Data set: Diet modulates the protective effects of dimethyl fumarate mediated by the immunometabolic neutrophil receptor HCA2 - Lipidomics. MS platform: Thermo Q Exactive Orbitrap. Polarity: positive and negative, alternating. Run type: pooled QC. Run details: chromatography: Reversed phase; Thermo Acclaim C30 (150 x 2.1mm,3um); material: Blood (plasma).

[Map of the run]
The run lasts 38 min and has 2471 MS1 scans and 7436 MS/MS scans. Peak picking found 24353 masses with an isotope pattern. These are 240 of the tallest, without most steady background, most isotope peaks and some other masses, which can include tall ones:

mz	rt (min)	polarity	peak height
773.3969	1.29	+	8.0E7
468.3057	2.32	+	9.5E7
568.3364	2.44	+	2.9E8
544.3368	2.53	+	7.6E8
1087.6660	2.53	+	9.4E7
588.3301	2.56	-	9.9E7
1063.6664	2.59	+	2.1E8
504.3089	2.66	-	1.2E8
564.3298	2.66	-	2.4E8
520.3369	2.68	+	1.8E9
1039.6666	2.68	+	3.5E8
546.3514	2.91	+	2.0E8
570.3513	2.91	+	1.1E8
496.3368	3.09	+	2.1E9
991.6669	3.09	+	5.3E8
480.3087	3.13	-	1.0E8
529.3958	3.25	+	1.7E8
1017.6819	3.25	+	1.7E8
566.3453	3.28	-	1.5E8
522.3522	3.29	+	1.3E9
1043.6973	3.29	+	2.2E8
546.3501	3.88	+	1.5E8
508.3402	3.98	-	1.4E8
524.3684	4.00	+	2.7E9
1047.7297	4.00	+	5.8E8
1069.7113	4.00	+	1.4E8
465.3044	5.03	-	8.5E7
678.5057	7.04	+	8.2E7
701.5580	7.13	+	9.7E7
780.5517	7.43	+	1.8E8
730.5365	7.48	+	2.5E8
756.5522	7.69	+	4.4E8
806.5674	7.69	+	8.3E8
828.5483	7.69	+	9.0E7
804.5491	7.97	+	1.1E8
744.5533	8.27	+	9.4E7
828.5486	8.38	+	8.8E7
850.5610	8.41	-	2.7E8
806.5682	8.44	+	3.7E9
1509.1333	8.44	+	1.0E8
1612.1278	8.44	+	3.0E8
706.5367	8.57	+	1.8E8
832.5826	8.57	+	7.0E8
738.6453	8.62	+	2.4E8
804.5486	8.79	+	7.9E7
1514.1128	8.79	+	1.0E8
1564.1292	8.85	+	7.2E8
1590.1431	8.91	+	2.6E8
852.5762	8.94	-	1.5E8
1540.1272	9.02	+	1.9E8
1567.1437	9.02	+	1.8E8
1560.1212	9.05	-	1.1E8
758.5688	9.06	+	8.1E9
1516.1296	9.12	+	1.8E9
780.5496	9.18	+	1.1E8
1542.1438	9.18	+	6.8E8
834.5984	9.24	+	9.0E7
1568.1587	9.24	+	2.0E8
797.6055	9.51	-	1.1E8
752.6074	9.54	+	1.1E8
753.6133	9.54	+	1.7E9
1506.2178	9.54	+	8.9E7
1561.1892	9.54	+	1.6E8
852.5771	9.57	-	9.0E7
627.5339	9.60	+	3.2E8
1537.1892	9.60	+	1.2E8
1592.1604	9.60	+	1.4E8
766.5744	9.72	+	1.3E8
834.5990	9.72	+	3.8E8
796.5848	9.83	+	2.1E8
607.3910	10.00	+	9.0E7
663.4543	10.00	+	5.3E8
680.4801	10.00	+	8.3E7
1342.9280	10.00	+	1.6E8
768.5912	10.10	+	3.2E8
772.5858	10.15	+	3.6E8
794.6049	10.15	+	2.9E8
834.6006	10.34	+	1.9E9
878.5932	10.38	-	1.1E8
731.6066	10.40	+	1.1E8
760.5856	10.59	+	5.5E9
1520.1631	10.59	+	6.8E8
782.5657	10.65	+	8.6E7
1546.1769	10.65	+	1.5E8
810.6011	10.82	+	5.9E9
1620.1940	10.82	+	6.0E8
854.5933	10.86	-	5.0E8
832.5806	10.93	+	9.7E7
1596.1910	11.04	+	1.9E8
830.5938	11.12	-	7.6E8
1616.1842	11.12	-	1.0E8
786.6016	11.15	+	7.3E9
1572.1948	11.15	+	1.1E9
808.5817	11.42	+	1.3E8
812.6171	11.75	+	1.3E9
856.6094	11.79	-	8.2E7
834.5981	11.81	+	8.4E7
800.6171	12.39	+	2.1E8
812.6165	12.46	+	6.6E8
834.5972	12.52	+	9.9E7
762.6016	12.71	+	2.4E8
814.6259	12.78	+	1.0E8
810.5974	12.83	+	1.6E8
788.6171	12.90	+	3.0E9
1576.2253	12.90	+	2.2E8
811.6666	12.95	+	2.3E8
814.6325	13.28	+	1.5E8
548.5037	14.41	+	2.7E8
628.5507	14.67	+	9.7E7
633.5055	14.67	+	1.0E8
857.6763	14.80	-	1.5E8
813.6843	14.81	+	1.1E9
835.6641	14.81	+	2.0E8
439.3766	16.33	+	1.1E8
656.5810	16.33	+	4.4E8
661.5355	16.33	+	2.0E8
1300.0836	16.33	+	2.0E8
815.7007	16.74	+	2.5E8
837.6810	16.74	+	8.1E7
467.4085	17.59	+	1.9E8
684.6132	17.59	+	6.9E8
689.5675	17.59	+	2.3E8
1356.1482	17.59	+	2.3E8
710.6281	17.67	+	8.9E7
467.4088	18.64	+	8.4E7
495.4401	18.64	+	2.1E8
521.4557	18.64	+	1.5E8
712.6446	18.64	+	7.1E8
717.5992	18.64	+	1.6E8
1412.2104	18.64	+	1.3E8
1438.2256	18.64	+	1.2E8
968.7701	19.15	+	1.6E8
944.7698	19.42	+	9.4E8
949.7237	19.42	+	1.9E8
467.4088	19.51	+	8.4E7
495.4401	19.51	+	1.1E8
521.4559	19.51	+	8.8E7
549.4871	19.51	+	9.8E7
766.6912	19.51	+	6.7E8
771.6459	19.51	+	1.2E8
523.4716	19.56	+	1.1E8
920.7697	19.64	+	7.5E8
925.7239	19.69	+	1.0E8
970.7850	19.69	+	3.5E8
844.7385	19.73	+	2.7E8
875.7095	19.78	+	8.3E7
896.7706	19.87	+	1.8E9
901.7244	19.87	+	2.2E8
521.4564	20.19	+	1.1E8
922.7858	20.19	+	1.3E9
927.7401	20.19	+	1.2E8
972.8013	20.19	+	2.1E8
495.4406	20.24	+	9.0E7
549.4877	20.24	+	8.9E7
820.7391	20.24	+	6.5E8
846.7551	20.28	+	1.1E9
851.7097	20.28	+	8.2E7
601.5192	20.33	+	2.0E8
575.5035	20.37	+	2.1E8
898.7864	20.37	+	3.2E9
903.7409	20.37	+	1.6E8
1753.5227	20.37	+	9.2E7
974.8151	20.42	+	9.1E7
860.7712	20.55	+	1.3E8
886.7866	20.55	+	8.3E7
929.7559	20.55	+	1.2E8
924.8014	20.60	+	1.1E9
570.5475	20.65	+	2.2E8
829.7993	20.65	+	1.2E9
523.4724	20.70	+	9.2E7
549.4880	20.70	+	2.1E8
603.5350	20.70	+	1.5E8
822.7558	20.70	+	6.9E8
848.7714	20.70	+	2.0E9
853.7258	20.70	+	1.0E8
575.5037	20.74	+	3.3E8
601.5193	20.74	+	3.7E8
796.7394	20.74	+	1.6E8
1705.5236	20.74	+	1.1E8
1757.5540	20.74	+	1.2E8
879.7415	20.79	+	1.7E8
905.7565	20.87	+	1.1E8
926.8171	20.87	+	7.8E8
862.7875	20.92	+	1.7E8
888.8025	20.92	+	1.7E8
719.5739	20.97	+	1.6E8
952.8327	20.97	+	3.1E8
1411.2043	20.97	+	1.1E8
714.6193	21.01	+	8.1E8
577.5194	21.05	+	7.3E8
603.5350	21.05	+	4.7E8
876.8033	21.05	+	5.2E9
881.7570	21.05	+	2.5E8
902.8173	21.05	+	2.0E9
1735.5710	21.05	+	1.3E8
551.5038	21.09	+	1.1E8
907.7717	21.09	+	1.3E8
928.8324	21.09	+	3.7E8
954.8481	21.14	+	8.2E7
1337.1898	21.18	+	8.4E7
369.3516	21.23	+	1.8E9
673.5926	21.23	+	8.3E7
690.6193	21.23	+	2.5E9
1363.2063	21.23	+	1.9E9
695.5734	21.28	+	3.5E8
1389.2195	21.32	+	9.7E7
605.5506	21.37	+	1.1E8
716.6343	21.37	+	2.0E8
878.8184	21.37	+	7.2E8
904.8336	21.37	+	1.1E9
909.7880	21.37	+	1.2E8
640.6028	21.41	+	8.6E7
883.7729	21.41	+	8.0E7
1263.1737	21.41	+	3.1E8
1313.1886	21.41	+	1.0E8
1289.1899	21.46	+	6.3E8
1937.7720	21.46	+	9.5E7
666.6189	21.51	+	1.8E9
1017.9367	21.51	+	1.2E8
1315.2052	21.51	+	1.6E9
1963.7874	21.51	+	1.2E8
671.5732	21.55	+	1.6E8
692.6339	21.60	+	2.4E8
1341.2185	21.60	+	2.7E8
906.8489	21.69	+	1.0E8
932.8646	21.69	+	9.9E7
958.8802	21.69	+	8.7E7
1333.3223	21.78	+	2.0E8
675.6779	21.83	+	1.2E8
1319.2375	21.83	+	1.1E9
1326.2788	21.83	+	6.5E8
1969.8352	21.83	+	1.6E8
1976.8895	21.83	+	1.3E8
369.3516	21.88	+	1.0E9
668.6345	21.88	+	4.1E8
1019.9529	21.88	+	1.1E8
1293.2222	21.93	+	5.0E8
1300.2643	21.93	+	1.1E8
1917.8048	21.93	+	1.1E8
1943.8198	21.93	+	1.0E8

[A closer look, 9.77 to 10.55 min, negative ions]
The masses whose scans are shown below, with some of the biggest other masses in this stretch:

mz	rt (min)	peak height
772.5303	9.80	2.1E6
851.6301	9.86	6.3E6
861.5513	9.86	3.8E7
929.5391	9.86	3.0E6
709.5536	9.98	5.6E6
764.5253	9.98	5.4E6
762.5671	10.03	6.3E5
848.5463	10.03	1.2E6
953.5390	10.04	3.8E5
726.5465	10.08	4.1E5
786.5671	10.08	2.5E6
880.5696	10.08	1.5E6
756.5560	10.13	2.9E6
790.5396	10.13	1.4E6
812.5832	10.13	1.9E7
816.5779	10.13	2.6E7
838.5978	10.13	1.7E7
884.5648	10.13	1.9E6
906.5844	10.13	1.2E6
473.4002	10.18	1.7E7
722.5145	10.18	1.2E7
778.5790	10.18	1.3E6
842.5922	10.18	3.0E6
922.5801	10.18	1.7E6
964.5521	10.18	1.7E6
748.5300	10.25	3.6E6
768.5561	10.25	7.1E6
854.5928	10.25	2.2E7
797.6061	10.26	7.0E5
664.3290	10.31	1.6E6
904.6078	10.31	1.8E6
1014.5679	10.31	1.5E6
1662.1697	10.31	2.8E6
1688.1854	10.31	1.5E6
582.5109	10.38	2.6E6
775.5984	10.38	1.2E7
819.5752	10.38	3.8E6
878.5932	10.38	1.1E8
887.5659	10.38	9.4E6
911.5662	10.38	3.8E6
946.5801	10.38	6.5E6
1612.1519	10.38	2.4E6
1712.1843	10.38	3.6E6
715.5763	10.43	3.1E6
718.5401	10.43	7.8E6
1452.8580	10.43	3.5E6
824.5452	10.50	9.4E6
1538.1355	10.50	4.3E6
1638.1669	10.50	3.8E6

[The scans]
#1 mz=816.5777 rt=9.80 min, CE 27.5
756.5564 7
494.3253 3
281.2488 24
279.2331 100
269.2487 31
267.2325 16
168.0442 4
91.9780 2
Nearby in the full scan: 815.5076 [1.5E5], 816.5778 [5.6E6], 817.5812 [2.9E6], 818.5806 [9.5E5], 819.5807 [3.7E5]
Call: Fragments are those of a phosphatidylcholine. Mass fits PC 35:2, C43H82NO8P, as [M+HCOO]-.
Assigned peaks:
- 267.2325: C17H31O2-
- 269.2487: C17H33O2-
- 279.2331: C18H31O2-
- 281.2488: C18H33O2-
- 756.5564: C42H79NO8P-

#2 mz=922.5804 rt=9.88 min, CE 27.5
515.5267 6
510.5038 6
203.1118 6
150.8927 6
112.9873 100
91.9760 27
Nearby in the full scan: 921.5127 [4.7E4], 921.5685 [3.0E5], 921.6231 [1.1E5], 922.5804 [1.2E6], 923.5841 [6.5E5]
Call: Ion formula probably C50H85NO12P-. This scan alone may not settle the call.

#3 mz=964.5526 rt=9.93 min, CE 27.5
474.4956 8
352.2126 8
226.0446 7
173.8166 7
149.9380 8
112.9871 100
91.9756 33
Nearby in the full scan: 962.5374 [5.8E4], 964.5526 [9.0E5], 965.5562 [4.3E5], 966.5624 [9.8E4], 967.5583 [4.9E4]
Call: Ion formula probably C49H82F3NO12P-. Another ion of the same compound would help confirm this.

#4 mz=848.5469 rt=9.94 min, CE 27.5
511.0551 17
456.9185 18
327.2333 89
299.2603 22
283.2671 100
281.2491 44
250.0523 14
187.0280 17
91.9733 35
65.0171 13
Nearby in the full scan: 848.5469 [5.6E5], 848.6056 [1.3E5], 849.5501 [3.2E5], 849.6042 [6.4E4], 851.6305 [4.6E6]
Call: Ion formula probably C47H79NO10P-. This scan alone may not settle the call. (p = 0.70).
Assigned peaks:
- 250.0523: C15H8NO3-
- 281.2491: C18H33O2-
- 283.2671: C18H35O2-
- 299.2603: C18H35O3-

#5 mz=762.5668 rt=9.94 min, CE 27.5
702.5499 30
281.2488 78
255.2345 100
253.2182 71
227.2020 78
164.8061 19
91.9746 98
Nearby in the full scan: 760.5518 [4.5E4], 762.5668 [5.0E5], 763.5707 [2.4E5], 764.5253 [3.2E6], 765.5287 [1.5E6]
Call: C41H81NO9P-; most likely C40H80NO7P as [M+HCOO]-. No structure assigned. (p = 0.77). Class: Glycerophospholipids.
Assigned peaks:
- 227.2020: C14H27O2-
- 253.2182: C16H29O2-
- 255.2345: C16H31O2-
- 281.2488: C18H33O2-
- 702.5499: C39H77NO7P-

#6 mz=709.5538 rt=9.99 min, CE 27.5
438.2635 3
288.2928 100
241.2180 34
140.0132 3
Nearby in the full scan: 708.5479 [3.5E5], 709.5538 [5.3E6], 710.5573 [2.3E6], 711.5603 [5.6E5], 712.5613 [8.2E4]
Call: Formula candidates: C37H78N2O8P-, score 0.09.

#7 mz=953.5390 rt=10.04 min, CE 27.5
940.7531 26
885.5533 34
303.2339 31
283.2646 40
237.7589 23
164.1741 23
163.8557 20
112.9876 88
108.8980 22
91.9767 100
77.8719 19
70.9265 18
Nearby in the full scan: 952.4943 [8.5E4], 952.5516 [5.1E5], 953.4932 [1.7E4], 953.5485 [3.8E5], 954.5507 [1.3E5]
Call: Ion formula probably C50H82O15P-. This scan alone may not settle the call. Some main peaks are unassigned, so the spectrum may be mixed.

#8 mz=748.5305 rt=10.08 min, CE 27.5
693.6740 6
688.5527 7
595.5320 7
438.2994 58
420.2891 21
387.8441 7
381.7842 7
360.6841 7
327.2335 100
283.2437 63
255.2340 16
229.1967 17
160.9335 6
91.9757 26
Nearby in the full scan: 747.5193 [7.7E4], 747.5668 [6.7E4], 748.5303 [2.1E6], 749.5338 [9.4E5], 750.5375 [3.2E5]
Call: Composition C43H75NO7P-; not identified further. (p = 1.00). Class: Glycerophospholipids.
Assigned peaks:
- 229.1967: C17H25-
- 255.2340: C16H31O2-
- 283.2437: C21H31-
- 420.2891: C21H43NO5P-
- 438.2994: C21H45NO6P-

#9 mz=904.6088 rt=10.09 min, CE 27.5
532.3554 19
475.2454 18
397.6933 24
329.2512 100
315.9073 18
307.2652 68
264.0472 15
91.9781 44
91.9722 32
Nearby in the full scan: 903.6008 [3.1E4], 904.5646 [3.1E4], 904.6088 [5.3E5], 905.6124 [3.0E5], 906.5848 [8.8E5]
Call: Composition C51H87NO10P-; not identified further. (p = 0.97).
Assigned peaks:
- 307.2652: C20H35O2-
- 329.2512: C22H33O2-

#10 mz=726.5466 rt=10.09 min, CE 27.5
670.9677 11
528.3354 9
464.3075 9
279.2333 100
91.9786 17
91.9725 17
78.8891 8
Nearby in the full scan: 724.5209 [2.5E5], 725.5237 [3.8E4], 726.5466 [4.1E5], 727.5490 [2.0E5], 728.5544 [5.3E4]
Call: C41H77NO7P-; most likely C41H78NO7P as [M-H]-. No structure assigned. (p = 0.92). Class: Glycerophospholipids. This scan alone may not settle the call.
Assigned peaks:
- 279.2333: C18H31O2-

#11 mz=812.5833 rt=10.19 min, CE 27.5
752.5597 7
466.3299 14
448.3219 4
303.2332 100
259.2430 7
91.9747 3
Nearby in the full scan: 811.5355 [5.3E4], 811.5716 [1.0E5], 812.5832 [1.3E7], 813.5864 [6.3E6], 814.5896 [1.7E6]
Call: Tentatively the lipid PC O-36:4 (C44H82NO7P, [M+HCOO]-). (p = 0.59).
Assigned peaks:
- 259.2430: C19H31-
- 303.2332: C20H31O2-
- 466.3299: C23H49NO6P-
- 752.5597: C43H79NO7P-

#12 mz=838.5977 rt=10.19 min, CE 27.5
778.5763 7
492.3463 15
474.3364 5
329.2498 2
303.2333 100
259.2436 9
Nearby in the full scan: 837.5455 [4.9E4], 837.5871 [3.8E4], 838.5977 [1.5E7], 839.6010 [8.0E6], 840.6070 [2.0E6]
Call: C47H85NO9P-; most likely C46H84NO7P as [M+HCOO]-. No structure assigned. (p = 0.93). Class: Glycerophospholipids.
Assigned peaks:
- 259.2436: C19H31-
- 303.2333: C20H31O2-
- 474.3364: C25H49NO5P-
- 492.3463: C25H51NO6P-
- 778.5763: C45H81NO7P-

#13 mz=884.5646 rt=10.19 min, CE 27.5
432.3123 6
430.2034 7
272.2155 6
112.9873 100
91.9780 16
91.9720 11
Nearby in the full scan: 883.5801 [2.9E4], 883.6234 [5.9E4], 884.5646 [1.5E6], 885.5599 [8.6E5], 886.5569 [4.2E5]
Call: This mass peaks at the same time as that of scan 1, and together they fit one molecule, C43H82NO8P, as [M+HCOO]- there and [M+HCOO+HCOONa]- here. The ion is then C45H84NNaO12P-.

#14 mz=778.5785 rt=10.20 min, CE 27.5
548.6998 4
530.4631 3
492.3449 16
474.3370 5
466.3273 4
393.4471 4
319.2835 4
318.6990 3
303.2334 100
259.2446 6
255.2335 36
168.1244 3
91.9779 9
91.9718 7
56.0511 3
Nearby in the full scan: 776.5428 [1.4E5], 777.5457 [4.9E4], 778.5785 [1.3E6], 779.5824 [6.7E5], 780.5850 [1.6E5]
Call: C45H81NO7P-; most likely C45H82NO7P as [M-H]-. No structure assigned. (p = 0.88). Class: Glycerophospholipids.
Assigned peaks:
- 255.2335: C16H31O2-
- 259.2446: C19H31-
- 303.2334: C20H31O2-
- 474.3370: C25H49NO5P-
- 492.3449: C25H51NO6P-

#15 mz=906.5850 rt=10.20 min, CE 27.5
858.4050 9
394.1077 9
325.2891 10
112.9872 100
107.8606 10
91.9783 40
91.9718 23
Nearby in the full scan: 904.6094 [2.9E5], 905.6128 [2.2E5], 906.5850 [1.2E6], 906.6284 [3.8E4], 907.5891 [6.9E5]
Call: Appears at about the same time as scan 12, and together they fit one molecule, C46H84NO7P, as [M+HCOO]- there and [M+HCOO+HCOONa]- here. That would make the ion C48H86NNaO11P-.

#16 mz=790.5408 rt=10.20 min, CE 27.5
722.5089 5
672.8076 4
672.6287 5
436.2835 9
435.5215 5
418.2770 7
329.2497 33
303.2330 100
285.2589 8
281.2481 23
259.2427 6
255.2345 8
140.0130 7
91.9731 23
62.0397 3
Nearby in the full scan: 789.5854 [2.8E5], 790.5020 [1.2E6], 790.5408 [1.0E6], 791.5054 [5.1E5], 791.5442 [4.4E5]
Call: Probably PE 38:3, C43H80NO8P, as [M+Na-2H]-. Another ion of the same compound would help confirm this. (p = 0.82) The spectrum may be mixed.
Assigned peaks:
- 255.2345: C16H31O2-
- 329.2497: C22H33O2-
- 722.5089: C39H74NNaO7P-

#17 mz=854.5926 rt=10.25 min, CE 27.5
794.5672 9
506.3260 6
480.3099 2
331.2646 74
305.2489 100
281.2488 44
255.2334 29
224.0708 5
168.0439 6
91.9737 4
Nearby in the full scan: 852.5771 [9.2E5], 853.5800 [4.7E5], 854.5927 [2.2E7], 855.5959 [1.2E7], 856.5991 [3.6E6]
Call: PC 38:4, C46H84NO8P, [M+HCOO]-; phosphatidylcholine by its class-specific fragments.
Assigned peaks:
- 168.0439: C4H11NO4P-
- 224.0708: C7H15NO5P-
- 255.2334: C16H31O2-
- 281.2488: C18H33O2-
- 305.2489: C20H33O2-
- 331.2646: C22H35O2-
- 506.3260: C25H49NO7P-

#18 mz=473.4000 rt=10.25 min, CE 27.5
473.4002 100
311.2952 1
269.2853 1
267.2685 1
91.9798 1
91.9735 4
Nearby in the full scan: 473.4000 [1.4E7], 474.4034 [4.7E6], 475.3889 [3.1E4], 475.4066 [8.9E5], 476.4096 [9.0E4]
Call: C31H53O3-; most likely C31H54O3 as [M-H]-. No structure assigned.

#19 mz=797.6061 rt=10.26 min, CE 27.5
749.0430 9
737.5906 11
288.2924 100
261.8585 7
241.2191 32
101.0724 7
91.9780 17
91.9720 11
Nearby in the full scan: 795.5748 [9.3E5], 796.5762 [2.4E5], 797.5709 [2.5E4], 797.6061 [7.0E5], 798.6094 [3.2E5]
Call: Precursor loses C2H4O2 to 737.5906. Low-mass fragments fit 101.0724 C4H9N2O-.

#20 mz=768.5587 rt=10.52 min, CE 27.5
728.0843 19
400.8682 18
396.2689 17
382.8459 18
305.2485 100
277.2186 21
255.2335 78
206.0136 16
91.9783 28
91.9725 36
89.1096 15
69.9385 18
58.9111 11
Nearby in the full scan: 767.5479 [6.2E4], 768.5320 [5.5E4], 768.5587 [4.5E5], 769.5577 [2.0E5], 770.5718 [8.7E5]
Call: C43H79NO8P-; most likely C43H80NO8P as [M-H]-. No structure assigned. This scan alone may not settle the call. (p = 0.92).
Structure candidates for C43H80NO8P [M-H]-, most likely first:
- PE-NMe2(16:0/20:3(5Z,8Z,11Z)), CCCCCCCCC=CCC=CCC=CCCCC(=O)OC(COC(=O)CCCCCCCCCCCCCCC)COP(=O)(O)OCCN(C)C (25%)
- PE-NMe2(20:3(8Z,11Z,14Z)/16:0), CCCCCC=CCC=CCC=CCCCCCCC(=O)OCC(COP(=O)(O)OCCN(C)C)OC(=O)CCCCCCCCCCCCCCC (11%)
- PE-NMe2(18:3(6Z,9Z,12Z)/18:0), CCCCCC=CCC=CCC=CCCCCC(=O)OCC(COP(=O)(O)OCCN(C)C)OC(=O)CCCCCCCCCCCCCCCCC (4%)
- none of these (60%)
Assigned peaks:
- 206.0136: C10H7O3P-•
- 255.2335: C16H31O2-
- 277.2186: C18H29O2-
- 305.2485: C20H33O2-

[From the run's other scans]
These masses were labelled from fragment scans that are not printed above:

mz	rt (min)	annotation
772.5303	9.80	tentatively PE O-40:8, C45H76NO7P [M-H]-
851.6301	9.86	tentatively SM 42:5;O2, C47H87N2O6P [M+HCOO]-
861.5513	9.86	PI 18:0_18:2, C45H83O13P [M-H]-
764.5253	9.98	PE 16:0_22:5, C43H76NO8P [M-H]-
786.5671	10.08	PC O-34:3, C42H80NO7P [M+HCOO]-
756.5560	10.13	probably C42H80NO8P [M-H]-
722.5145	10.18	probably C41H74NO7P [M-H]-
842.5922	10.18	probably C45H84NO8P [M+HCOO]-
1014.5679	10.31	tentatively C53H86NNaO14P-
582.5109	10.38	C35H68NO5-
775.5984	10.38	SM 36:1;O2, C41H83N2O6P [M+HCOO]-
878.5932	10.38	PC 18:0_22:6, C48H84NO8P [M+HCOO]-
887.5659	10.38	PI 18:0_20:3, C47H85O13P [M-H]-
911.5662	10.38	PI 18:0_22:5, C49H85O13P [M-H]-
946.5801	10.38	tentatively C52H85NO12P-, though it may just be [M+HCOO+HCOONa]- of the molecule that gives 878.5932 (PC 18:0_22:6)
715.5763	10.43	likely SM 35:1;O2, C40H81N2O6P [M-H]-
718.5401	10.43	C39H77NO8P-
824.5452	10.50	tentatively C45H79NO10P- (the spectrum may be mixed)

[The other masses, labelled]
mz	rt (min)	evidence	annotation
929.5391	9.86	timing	probably [M-H+HCOONa]- of the molecule that gives 861.5513 (PI 18:0_18:2)
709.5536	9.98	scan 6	not assigned
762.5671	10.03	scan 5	probably C40H80NO7P [M+HCOO]-
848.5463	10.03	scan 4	tentatively C47H79NO10P-
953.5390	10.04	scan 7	tentatively C50H82O15P- (the spectrum may be mixed)
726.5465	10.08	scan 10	probably C41H78NO7P [M-H]-
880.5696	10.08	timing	probably [M+HCOO+HCOONa]- of the molecule that gives 812.5832 (tentatively PC O-36:4)
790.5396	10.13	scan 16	likely PE 38:3, C43H80NO8P [M+Na-2H]- (the spectrum may be mixed)
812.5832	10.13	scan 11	tentatively PC O-36:4, C44H82NO7P [M+HCOO]-
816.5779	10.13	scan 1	PC 35:2, C43H82NO8P [M+HCOO]-
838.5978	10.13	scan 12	probably C46H84NO7P [M+HCOO]-
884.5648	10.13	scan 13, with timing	probably [M+HCOO+HCOONa]- of the molecule that gives 816.5779 (PC 35:2)
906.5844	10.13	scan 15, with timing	probably [M+HCOO+HCOONa]- of the molecule that gives 838.5978 (C46H84NO7P)
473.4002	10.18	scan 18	probably C31H54O3 [M-H]-
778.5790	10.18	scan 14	probably C45H82NO7P [M-H]-
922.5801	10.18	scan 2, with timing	tentatively C50H85NO12P-, though it may just be [M+HCOO+HCOONa]- of the molecule that gives 854.5928 (PC 38:4)
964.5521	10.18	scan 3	tentatively C49H82F3NO12P-
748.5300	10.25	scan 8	C43H75NO7P-
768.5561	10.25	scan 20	probably C43H80NO8P [M-H]-
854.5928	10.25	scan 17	PC 38:4, C46H84NO8P [M+HCOO]-
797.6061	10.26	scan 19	not assigned
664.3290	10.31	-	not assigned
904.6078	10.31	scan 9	C51H87NO10P-
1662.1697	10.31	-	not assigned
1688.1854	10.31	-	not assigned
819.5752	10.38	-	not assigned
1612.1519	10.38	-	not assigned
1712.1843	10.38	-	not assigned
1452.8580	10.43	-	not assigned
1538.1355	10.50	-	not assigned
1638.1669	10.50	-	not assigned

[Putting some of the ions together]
- At 9.86 min, 2 masses probably come from one molecule, PI 18:0_18:2 (C45H83O13P): 861.5513 [M-H]- and 929.5391 [M-H+HCOONa]-.
- At 10.13 min, 2 masses probably come from one molecule, PC 35:2 (C43H82NO8P): 816.5779 [M+HCOO]- and 884.5648 [M+HCOO+HCOONa]-.
- At 10.13 min, 2 masses probably come from one molecule, tentatively PC O-36:4 (C44H82NO7P): 812.5832 [M+HCOO]- and 880.5696 [M+HCOO+HCOONa]-.
- At 10.13 min, 2 masses probably come from one molecule, C46H84NO7P: 838.5978 [M+HCOO]- and 906.5844 [M+HCOO+HCOONa]-.